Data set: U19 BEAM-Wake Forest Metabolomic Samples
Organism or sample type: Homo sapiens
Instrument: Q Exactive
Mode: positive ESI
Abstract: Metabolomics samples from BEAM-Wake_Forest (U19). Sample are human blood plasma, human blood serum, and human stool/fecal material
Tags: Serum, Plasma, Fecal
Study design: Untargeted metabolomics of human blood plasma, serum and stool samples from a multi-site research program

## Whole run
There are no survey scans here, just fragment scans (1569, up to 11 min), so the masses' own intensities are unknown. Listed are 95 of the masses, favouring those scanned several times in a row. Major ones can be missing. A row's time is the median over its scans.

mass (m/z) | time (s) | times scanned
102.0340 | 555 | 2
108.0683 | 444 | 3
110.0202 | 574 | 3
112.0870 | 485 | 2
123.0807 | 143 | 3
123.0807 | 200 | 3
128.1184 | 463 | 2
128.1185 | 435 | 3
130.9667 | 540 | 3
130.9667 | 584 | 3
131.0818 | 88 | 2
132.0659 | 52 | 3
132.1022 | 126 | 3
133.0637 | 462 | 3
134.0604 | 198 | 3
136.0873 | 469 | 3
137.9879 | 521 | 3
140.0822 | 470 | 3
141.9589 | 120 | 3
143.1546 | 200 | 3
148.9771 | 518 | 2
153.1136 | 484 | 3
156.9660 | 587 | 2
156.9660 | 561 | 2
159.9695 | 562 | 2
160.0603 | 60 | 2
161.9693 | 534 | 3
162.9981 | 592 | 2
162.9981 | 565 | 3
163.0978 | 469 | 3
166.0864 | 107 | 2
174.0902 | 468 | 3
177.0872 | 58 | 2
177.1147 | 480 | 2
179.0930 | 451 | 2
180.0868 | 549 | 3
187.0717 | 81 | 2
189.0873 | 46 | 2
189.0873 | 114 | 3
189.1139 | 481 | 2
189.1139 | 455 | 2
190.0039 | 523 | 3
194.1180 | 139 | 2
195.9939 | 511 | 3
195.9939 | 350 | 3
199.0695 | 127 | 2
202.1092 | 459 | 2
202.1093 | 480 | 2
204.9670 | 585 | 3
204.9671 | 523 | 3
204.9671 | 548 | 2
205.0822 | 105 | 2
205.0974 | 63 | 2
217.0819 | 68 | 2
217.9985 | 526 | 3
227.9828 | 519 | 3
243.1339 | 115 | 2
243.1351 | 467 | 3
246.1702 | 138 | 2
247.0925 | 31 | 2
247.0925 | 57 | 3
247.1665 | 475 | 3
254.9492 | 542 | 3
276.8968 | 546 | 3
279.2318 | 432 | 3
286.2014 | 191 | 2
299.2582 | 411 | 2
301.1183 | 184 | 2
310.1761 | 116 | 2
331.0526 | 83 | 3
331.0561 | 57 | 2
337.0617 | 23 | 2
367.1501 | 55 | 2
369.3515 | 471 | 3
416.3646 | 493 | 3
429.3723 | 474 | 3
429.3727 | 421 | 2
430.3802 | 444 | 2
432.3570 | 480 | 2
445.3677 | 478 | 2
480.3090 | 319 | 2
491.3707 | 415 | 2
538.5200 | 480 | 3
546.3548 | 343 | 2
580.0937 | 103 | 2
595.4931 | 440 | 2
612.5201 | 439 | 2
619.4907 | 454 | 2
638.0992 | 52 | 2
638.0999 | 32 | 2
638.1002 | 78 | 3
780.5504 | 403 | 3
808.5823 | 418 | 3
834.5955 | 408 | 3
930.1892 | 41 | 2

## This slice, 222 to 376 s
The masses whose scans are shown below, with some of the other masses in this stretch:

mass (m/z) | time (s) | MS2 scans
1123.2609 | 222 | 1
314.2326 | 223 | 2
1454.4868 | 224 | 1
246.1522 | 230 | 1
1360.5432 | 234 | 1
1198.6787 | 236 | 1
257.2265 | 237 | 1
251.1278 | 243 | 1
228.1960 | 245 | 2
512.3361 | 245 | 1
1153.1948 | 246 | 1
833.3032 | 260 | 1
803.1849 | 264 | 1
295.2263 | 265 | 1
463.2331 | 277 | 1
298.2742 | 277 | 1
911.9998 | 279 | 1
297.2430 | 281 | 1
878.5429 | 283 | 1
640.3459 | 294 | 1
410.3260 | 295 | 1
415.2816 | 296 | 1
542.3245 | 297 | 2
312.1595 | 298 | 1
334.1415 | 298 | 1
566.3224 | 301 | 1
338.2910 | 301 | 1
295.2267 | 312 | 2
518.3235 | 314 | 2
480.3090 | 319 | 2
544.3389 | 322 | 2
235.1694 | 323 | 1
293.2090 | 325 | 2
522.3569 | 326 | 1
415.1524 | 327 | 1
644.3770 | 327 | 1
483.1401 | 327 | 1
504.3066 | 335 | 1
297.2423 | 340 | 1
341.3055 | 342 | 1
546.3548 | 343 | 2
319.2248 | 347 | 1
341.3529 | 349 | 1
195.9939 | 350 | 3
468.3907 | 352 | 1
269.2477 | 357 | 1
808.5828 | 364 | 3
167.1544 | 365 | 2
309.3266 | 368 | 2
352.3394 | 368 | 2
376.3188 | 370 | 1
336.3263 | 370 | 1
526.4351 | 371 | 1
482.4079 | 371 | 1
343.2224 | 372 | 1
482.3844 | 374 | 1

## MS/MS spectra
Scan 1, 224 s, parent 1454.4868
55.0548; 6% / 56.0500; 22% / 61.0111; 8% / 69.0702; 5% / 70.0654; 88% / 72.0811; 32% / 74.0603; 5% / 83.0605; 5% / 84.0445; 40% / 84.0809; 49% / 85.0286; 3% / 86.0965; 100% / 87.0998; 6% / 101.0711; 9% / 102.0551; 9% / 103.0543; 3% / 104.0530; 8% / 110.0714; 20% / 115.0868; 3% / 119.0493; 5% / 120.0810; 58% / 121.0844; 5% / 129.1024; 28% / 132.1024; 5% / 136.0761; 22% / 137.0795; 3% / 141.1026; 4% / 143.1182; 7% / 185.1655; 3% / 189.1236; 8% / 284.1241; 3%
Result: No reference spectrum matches. No formula scored well. Small ions: 143.1182 C7H15N2O+, 136.0761 C8H10NO+, 129.1024 C6H13N2O+, 120.0810 C8H10N+, 110.0714 C5H8N3+, 102.0551 C4H8NO2+, 101.0711 C4H9N2O+, 86.0965 C5H12N+, 84.0809 C5H10N+, 84.0445 C4H6NO+, 72.0811 C4H10N+, 70.0654 C4H8N+, 56.0500 C3H6N+, 55.0548 C4H7+. Commonly read as 136.0761 (tyrosine immonium), 120.0810 (phenylalanine immonium), 110.0714 (histidine immonium), though other structures fit.

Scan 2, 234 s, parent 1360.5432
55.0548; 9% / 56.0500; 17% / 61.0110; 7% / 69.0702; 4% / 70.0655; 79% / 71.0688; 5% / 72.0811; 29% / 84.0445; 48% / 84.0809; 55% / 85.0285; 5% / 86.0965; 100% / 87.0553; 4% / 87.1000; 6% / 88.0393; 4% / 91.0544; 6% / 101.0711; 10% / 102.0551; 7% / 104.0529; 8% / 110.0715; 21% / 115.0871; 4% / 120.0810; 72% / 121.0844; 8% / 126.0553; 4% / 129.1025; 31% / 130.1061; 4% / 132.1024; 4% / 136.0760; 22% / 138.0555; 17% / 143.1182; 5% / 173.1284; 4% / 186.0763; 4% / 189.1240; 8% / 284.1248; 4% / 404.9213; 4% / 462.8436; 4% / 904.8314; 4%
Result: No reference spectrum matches. No formula scored well. Small ions: 138.0555 C7H8NO2+, 136.0760 C8H10NO+, 129.1025 C6H13N2O+, 120.0810 C8H10N+, 110.0715 C5H8N3+, 102.0551 C4H8NO2+, 101.0711 C4H9N2O+, 91.0544 C7H7+, 86.0965 C5H12N+, 85.0285 C4H5O2+, 84.0809 C5H10N+, 84.0445 C4H6NO+, 72.0811 C4H10N+, 70.0655 C4H8N+, 56.0500 C3H6N+, 55.0548 C4H7+. Commonly read as 136.0760 (tyrosine immonium), 120.0810 (phenylalanine immonium), 110.0715 (histidine immonium), though other structures fit.

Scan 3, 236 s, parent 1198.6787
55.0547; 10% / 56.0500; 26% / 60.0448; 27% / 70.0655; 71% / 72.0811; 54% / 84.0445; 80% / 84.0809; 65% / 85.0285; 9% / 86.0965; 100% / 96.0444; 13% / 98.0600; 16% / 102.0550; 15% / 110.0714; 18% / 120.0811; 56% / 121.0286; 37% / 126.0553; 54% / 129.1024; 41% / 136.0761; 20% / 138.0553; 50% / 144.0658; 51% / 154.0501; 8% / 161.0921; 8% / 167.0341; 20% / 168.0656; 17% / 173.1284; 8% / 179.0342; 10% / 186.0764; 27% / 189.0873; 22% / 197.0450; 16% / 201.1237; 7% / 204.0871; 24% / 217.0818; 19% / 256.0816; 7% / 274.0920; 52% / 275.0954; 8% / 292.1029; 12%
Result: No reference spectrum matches. No formula scored well. Small ions: 173.1284 C8H17N2O2+, 168.0656 C8H10NO3+, 161.0921 C6H13N2O3+, 154.0501 C7H8NO3+, 144.0658 C6H10NO3+, 138.0553 C7H8NO2+, 136.0761 C8H10NO+, 129.1024 C6H13N2O+, 126.0553 C6H8NO2+, 120.0811 C8H10N+, 110.0714 C5H8N3+, 102.0550 C4H8NO2+, 98.0600 C5H8NO+, 96.0444 C5H6NO+, 86.0965 C5H12N+, 85.0285 C4H5O2+, 84.0809 C5H10N+, 84.0445 C4H6NO+, 72.0811 C4H10N+, 70.0655 C4H8N+, 60.0448 C2H6NO+, 56.0500 C3H6N+, 55.0547 C4H7+. Commonly read as 136.0761 (tyrosine immonium), 120.0811 (phenylalanine immonium), 110.0714 (histidine immonium), though other structures fit.

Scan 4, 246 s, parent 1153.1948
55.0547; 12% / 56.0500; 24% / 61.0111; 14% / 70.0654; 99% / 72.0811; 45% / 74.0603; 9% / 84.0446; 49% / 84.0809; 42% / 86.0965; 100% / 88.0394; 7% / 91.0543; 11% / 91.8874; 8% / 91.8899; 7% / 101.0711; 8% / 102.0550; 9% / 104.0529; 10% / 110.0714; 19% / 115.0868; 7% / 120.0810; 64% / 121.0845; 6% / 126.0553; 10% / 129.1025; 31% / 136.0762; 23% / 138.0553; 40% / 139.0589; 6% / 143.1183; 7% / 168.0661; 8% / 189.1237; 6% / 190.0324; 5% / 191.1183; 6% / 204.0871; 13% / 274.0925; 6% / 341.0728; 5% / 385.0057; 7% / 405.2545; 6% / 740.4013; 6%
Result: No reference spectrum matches. No formula scored well. Small ions: 168.0661 C8H10NO3+, 143.1183 C7H15N2O+, 138.0553 C7H8NO2+, 136.0762 C8H10NO+, 129.1025 C6H13N2O+, 126.0553 C6H8NO2+, 120.0810 C8H10N+, 115.0868 C5H11N2O+, 110.0714 C5H8N3+, 102.0550 C4H8NO2+, 101.0711 C4H9N2O+, 91.0543 C7H7+, 88.0394 C3H6NO2+, 86.0965 C5H12N+, 84.0809 C5H10N+, 84.0446 C4H6NO+, 74.0603 C3H8NO+, 72.0811 C4H10N+, 70.0654 C4H8N+, 56.0500 C3H6N+, 55.0547 C4H7+. Commonly read as 136.0762 (tyrosine immonium), 120.0810 (phenylalanine immonium), 110.0714 (histidine immonium), though other structures fit.

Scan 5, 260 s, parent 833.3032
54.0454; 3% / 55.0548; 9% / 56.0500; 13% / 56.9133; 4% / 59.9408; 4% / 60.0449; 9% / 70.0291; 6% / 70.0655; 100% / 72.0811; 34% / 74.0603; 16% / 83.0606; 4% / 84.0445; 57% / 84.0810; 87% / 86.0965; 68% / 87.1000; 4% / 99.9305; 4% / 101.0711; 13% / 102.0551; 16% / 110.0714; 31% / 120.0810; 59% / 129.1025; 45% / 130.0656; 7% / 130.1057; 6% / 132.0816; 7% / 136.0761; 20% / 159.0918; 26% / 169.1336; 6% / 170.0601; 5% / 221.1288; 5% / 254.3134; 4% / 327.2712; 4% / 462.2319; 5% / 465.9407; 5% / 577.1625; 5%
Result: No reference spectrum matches. No formula scored well. Small ions: 169.1336 C9H17N2O+, 159.0918 C10H11N2+, 136.0761 C8H10NO+, 130.0656 C9H8N+, 129.1025 C6H13N2O+, 120.0810 C8H10N+, 110.0714 C5H8N3+, 102.0551 C4H8NO2+, 101.0711 C4H9N2O+, 86.0965 C5H12N+, 84.0810 C5H10N+, 84.0445 C4H6NO+, 74.0603 C3H8NO+, 72.0811 C4H10N+, 70.0655 C4H8N+, 70.0291 C3H4NO+, 60.0449 C2H6NO+, 56.0500 C3H6N+, 55.0548 C4H7+. Commonly read as 159.0918 (tryptophan immonium), 136.0761 (tyrosine immonium), 120.0810 (phenylalanine immonium), though other structures fit.

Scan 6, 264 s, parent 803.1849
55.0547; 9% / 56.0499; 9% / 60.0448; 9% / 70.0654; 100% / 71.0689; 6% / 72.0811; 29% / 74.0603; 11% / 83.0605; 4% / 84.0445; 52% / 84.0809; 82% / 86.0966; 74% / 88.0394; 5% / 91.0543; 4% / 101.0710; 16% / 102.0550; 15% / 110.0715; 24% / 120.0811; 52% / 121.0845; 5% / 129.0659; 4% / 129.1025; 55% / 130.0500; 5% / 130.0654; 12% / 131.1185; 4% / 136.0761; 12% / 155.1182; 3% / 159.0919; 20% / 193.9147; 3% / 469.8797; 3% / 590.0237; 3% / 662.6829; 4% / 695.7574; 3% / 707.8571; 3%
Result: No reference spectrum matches. No formula scored well. Small ions: 159.0919 C10H11N2+, 136.0761 C8H10NO+, 130.0654 C9H8N+, 129.1025 C6H13N2O+, 120.0811 C8H10N+, 110.0715 C5H8N3+, 102.0550 C4H8NO2+, 101.0710 C4H9N2O+, 88.0394 C3H6NO2+, 86.0966 C5H12N+, 84.0809 C5H10N+, 84.0445 C4H6NO+, 74.0603 C3H8NO+, 72.0811 C4H10N+, 70.0654 C4H8N+, 60.0448 C2H6NO+, 56.0499 C3H6N+, 55.0547 C4H7+. Commonly read as 159.0919 (tryptophan immonium), 120.0811 (phenylalanine immonium), 110.0715 (histidine immonium), though other structures fit.

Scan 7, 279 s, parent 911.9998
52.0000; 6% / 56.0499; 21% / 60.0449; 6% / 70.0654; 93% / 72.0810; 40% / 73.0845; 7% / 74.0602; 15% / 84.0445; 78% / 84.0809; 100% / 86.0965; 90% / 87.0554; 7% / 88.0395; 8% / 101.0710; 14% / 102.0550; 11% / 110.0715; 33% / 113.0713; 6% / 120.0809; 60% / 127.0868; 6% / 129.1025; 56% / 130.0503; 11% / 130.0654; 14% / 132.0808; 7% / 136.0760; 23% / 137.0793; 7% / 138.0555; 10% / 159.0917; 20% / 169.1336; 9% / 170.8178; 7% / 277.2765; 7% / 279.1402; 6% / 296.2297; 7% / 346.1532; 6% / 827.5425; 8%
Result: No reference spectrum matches. No formula scored well. Small ions: 169.1336 C9H17N2O+, 159.0917 C10H11N2+, 138.0555 C7H8NO2+, 136.0760 C8H10NO+, 132.0808 C9H10N+, 130.0654 C9H8N+, 130.0503 C5H8NO3+, 129.1025 C6H13N2O+, 127.0868 C6H11N2O+, 120.0809 C8H10N+, 113.0713 C5H9N2O+, 110.0715 C5H8N3+, 102.0550 C4H8NO2+, 101.0710 C4H9N2O+, 88.0395 C3H6NO2+, 87.0554 C3H7N2O+, 86.0965 C5H12N+, 84.0809 C5H10N+, 84.0445 C4H6NO+, 74.0602 C3H8NO+, 72.0810 C4H10N+, 70.0654 C4H8N+, 60.0449 C2H6NO+, 56.0499 C3H6N+. Commonly read as 159.0917 (tryptophan immonium), 136.0760 (tyrosine immonium), 120.0809 (phenylalanine immonium), though other structures fit.

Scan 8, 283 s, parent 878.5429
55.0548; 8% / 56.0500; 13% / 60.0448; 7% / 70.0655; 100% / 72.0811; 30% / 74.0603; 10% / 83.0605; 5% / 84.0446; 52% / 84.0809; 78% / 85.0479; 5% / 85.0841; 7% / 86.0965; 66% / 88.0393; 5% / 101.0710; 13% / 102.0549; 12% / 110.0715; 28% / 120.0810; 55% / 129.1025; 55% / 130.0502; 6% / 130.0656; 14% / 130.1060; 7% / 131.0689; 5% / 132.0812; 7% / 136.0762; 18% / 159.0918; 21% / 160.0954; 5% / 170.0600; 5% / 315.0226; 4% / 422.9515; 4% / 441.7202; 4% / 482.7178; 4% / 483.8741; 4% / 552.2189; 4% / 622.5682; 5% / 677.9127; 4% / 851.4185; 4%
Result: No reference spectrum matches. No formula scored well. Small ions: 159.0918 C10H11N2+, 136.0762 C8H10NO+, 132.0812 C9H10N+, 130.0656 C9H8N+, 130.0502 C5H8NO3+, 129.1025 C6H13N2O+, 120.0810 C8H10N+, 110.0715 C5H8N3+, 102.0549 C4H8NO2+, 101.0710 C4H9N2O+, 88.0393 C3H6NO2+, 86.0965 C5H12N+, 84.0809 C5H10N+, 84.0446 C4H6NO+, 83.0605 C4H7N2+, 74.0603 C3H8NO+, 72.0811 C4H10N+, 70.0655 C4H8N+, 60.0448 C2H6NO+, 56.0500 C3H6N+, 55.0548 C4H7+. Commonly read as 159.0918 (tryptophan immonium), 136.0762 (tyrosine immonium), 120.0810 (phenylalanine immonium), though other structures fit.

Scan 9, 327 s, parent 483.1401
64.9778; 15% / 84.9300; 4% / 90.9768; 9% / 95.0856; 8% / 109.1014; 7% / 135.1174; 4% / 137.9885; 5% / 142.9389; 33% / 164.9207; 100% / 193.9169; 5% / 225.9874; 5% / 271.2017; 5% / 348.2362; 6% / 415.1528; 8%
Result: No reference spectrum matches. No formula scored well. Small ions: 109.1014 C8H13+, 95.0856 C7H11+.

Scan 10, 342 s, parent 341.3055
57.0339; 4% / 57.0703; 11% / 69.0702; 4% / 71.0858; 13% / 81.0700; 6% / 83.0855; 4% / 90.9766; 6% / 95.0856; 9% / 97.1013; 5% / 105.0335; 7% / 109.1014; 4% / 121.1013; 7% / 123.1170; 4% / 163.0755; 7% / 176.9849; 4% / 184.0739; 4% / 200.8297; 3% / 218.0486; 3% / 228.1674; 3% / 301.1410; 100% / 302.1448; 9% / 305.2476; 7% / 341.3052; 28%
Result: Ion formula C21H41O3+; adduct and structure open. Some main peaks are unassigned, so the spectrum may be mixed.

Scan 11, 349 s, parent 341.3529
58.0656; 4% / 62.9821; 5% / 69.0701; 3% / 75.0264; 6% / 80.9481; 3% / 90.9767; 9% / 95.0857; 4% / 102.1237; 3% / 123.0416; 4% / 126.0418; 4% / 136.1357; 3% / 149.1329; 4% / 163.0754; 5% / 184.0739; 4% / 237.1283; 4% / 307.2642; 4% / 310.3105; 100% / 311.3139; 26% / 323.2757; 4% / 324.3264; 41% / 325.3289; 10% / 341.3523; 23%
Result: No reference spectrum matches. Tentative formulas, best first: C21H45N2O+, score 0.91. Top candidate: [M+H]+ of C21H44N2O. Assuming C21H45N2O+: fragment formulas: 324.3264 C21H42NO+, 310.3105 C20H40NO+, 149.1329 C11H17+, 58.0656 C3H8N+. Neutral losses: NH3 to 324.3264, CH5N to 310.3105.

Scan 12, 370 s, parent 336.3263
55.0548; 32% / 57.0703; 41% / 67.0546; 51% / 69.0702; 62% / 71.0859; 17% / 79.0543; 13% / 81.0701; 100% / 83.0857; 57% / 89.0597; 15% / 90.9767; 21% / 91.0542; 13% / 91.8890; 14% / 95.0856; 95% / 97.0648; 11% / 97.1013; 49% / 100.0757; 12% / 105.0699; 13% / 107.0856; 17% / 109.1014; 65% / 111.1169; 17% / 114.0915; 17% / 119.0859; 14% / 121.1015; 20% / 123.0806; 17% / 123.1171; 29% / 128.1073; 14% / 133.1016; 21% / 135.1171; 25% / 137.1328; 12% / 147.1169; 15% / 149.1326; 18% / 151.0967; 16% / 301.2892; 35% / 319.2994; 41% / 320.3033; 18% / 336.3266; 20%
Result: Tentatively the lipid FA 22:2 amide (C22H41NO, [M+H]+).
Fragment ions:
  336.3266: C22H42NO+ precursor
  319.2994: C22H39O+ loss of NH3
  301.2892: C22H37+ loss of H2O + NH3
  149.1326: C11H17+
  147.1169: C11H15+
  137.1328: C10H17+
  135.1171: C10H15+
  133.1016: C10H13+
  128.1073: C7H14NO+
  123.1171: C9H15+
  123.0806: C8H11O+
  121.1015: C9H13+
  119.0859: C9H11+
  114.0915: C6H12NO+
  111.1169: C8H15+
  109.1014: C8H13+
  107.0856: C8H11+
  105.0699: C8H9+
  100.0757: C5H10NO+
  97.1013: C7H13+
  97.0648: C6H9O+
  95.0856: C7H11+
  91.0542: C7H7+
  83.0857: C6H11+
  81.0701: C6H9+
  79.0543: C6H7+
  71.0859: C5H11+
  69.0702: C5H9+
  67.0546: C5H7+
  57.0703: C4H9+
  55.0548: C4H7+

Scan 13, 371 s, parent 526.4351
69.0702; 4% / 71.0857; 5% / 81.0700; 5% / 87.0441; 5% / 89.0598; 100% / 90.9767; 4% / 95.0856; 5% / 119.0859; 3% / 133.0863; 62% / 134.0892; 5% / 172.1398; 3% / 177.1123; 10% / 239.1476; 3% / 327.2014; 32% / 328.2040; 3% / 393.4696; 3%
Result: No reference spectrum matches. No formula scored well. Small ions: 133.0863 C6H13O3+, 89.0598 C4H9O2+, 87.0441 C4H7O2+. Commonly read as 133.0863 (polyethylene glycol unit), 89.0598 (polyethylene glycol unit), though other structures fit.

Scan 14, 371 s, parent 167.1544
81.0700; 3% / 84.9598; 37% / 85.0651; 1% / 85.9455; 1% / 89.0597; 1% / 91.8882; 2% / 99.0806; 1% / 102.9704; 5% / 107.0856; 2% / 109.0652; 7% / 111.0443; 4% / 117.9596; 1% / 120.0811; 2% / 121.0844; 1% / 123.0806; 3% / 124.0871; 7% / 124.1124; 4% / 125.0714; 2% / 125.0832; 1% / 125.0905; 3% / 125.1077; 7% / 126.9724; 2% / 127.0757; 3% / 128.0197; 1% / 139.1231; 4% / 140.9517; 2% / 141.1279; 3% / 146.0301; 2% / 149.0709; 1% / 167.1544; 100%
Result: Best ion formula, uncertain: C10H19N2+. The call may need more than this one scan.

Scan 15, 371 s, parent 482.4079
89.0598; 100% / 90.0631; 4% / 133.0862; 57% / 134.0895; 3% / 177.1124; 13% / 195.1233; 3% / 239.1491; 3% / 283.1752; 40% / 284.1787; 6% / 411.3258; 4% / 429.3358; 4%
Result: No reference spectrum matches. No formula scored well. Small ions: 133.0862 C6H13O3+, 89.0598 C4H9O2+. Commonly read as 133.0862 (polyethylene glycol unit), 89.0598 (polyethylene glycol unit), though other structures fit.

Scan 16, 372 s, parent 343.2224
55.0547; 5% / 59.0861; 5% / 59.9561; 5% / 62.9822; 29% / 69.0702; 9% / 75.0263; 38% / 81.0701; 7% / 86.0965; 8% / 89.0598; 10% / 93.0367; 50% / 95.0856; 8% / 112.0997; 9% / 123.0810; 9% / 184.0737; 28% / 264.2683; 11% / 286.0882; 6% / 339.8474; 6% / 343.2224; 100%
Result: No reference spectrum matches. No formula scored well. Small ions: 123.0810 C8H11O+, 95.0856 C7H11+, 89.0598 C4H9O2+, 86.0965 C5H12N+, 81.0701 C6H9+, 69.0702 C5H9+, 59.0861 C4H11+, 55.0547 C4H7+. Commonly read as 89.0598 (polyethylene glycol unit), though other structures fit.

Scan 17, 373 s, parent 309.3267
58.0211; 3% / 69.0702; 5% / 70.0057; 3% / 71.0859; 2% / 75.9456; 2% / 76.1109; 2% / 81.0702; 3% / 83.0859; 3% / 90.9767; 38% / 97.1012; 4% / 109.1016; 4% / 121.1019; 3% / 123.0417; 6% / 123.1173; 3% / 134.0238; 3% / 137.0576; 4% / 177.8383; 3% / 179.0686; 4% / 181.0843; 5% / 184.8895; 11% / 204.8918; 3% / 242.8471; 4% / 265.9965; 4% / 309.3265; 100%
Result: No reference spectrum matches. No formula scored well. Small ions: 123.1173 C9H15+, 109.1016 C8H13+, 97.1012 C7H13+, 83.0859 C6H11+, 81.0702 C6H9+, 71.0859 C5H11+, 69.0702 C5H9+.

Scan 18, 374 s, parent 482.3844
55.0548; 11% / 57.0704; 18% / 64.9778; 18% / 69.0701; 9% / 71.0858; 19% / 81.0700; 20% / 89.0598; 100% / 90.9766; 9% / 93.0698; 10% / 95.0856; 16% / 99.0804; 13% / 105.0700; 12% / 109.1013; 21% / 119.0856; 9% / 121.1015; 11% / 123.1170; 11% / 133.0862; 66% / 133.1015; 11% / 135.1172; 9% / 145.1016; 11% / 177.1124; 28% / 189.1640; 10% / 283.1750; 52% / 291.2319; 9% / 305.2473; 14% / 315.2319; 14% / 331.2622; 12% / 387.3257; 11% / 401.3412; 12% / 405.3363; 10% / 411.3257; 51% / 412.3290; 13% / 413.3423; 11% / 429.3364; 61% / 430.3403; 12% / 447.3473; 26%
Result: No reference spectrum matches. No formula scored well. Neutral losses: H2O + NH3 to 447.3473. Small ions: 145.1016 C11H13+, 135.1172 C10H15+, 133.1015 C10H13+, 133.0862 C6H13O3+, 123.1170 C9H15+, 121.1015 C9H13+, 119.0856 C9H11+, 109.1013 C8H13+, 105.0700 C8H9+, 99.0804 C6H11O+, 95.0856 C7H11+, 93.0698 C7H9+, 89.0598 C4H9O2+, 81.0700 C6H9+, 71.0858 C5H11+, 69.0701 C5H9+, 57.0704 C4H9+, 55.0548 C4H7+. Commonly read as 133.0862 (polyethylene glycol unit), 89.0598 (polyethylene glycol unit), though other structures fit.

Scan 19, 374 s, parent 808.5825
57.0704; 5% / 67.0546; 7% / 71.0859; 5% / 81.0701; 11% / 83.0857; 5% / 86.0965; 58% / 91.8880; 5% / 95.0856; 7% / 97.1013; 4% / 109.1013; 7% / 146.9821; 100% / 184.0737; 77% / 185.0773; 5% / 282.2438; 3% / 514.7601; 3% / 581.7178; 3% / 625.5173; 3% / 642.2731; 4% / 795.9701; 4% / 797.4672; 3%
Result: Best ion formula, uncertain: C44H84NNaO8P+.
Fragment ions:
  146.9821: C2H5NaO4P+
  109.1013: C8H13+
  97.1013: C7H13+
  95.0856: C7H11+
  86.0965: C5H12N+
  83.0857: C6H11+
  81.0701: C6H9+
  71.0859: C5H11+
  67.0546: C5H7+
  57.0704: C4H9+

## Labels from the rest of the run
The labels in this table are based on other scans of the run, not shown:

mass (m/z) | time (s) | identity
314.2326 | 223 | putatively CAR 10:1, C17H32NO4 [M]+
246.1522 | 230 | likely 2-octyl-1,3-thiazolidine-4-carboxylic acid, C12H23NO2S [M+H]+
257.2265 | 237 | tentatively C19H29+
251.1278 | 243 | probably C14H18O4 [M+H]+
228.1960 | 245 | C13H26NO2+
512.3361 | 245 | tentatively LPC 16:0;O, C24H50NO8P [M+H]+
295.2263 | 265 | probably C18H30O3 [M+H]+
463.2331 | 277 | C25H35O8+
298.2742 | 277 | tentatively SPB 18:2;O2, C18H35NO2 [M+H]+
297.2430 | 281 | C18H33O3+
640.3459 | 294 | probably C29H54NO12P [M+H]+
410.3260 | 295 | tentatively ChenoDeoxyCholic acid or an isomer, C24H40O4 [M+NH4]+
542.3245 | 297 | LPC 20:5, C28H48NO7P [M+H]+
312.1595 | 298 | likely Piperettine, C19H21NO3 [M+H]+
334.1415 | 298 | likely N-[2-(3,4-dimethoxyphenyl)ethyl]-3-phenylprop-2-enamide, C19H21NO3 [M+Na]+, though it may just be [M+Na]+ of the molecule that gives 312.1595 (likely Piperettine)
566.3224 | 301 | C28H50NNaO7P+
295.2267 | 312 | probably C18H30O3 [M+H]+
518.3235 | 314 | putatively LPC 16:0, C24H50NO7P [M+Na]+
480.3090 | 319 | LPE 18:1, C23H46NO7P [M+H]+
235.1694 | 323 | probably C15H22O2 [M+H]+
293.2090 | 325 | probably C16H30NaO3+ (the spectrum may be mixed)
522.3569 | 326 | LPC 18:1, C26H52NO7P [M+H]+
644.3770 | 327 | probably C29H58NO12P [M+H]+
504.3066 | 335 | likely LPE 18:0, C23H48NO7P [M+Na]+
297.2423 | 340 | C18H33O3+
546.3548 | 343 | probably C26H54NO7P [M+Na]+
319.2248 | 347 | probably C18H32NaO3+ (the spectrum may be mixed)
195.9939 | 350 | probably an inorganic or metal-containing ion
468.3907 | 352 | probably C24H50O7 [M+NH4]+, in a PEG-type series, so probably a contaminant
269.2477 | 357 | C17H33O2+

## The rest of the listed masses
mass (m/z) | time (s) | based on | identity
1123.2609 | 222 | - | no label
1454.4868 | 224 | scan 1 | no label
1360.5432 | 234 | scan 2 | no label
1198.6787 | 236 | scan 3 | no label
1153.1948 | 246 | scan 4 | no label
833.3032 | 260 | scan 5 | no label
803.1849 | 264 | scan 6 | no label
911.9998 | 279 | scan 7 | no label
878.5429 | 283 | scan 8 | no label
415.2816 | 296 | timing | probably [M+Na]+ of the molecule that gives 410.3260 (tentatively ChenoDeoxyCholic acid or an isomer)
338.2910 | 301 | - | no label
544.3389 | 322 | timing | probably [M+Na]+ of the molecule that gives 522.3569 (LPC 18:1)
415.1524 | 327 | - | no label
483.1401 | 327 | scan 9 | no label
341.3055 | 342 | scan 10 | probably C21H41O3+ (the spectrum may be mixed)
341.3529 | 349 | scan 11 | no label
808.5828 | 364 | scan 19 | tentatively C44H84NNaO8P+
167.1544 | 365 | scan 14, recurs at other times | tentatively C10H19N2+ (perhaps background, or a peak's tail)
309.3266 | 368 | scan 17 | no label
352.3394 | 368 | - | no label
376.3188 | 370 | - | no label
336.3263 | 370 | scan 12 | tentatively FA 22:2 amide, C22H41NO [M+H]+, usually a lab contaminant
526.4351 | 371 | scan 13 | no label
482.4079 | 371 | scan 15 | no label
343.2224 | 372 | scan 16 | no label
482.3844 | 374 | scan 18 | no label

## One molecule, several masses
- At 295 s, 2 masses probably come from one molecule, tentatively ChenoDeoxyCholic acid or an isomer (C24H40O4): 410.3260 [M+NH4]+ and 415.2816 [M+Na]+.
- At 326 s, 2 masses probably come from one molecule, LPC 18:1 (C26H52NO7P): 522.3569 [M+H]+ and 544.3389 [M+Na]+.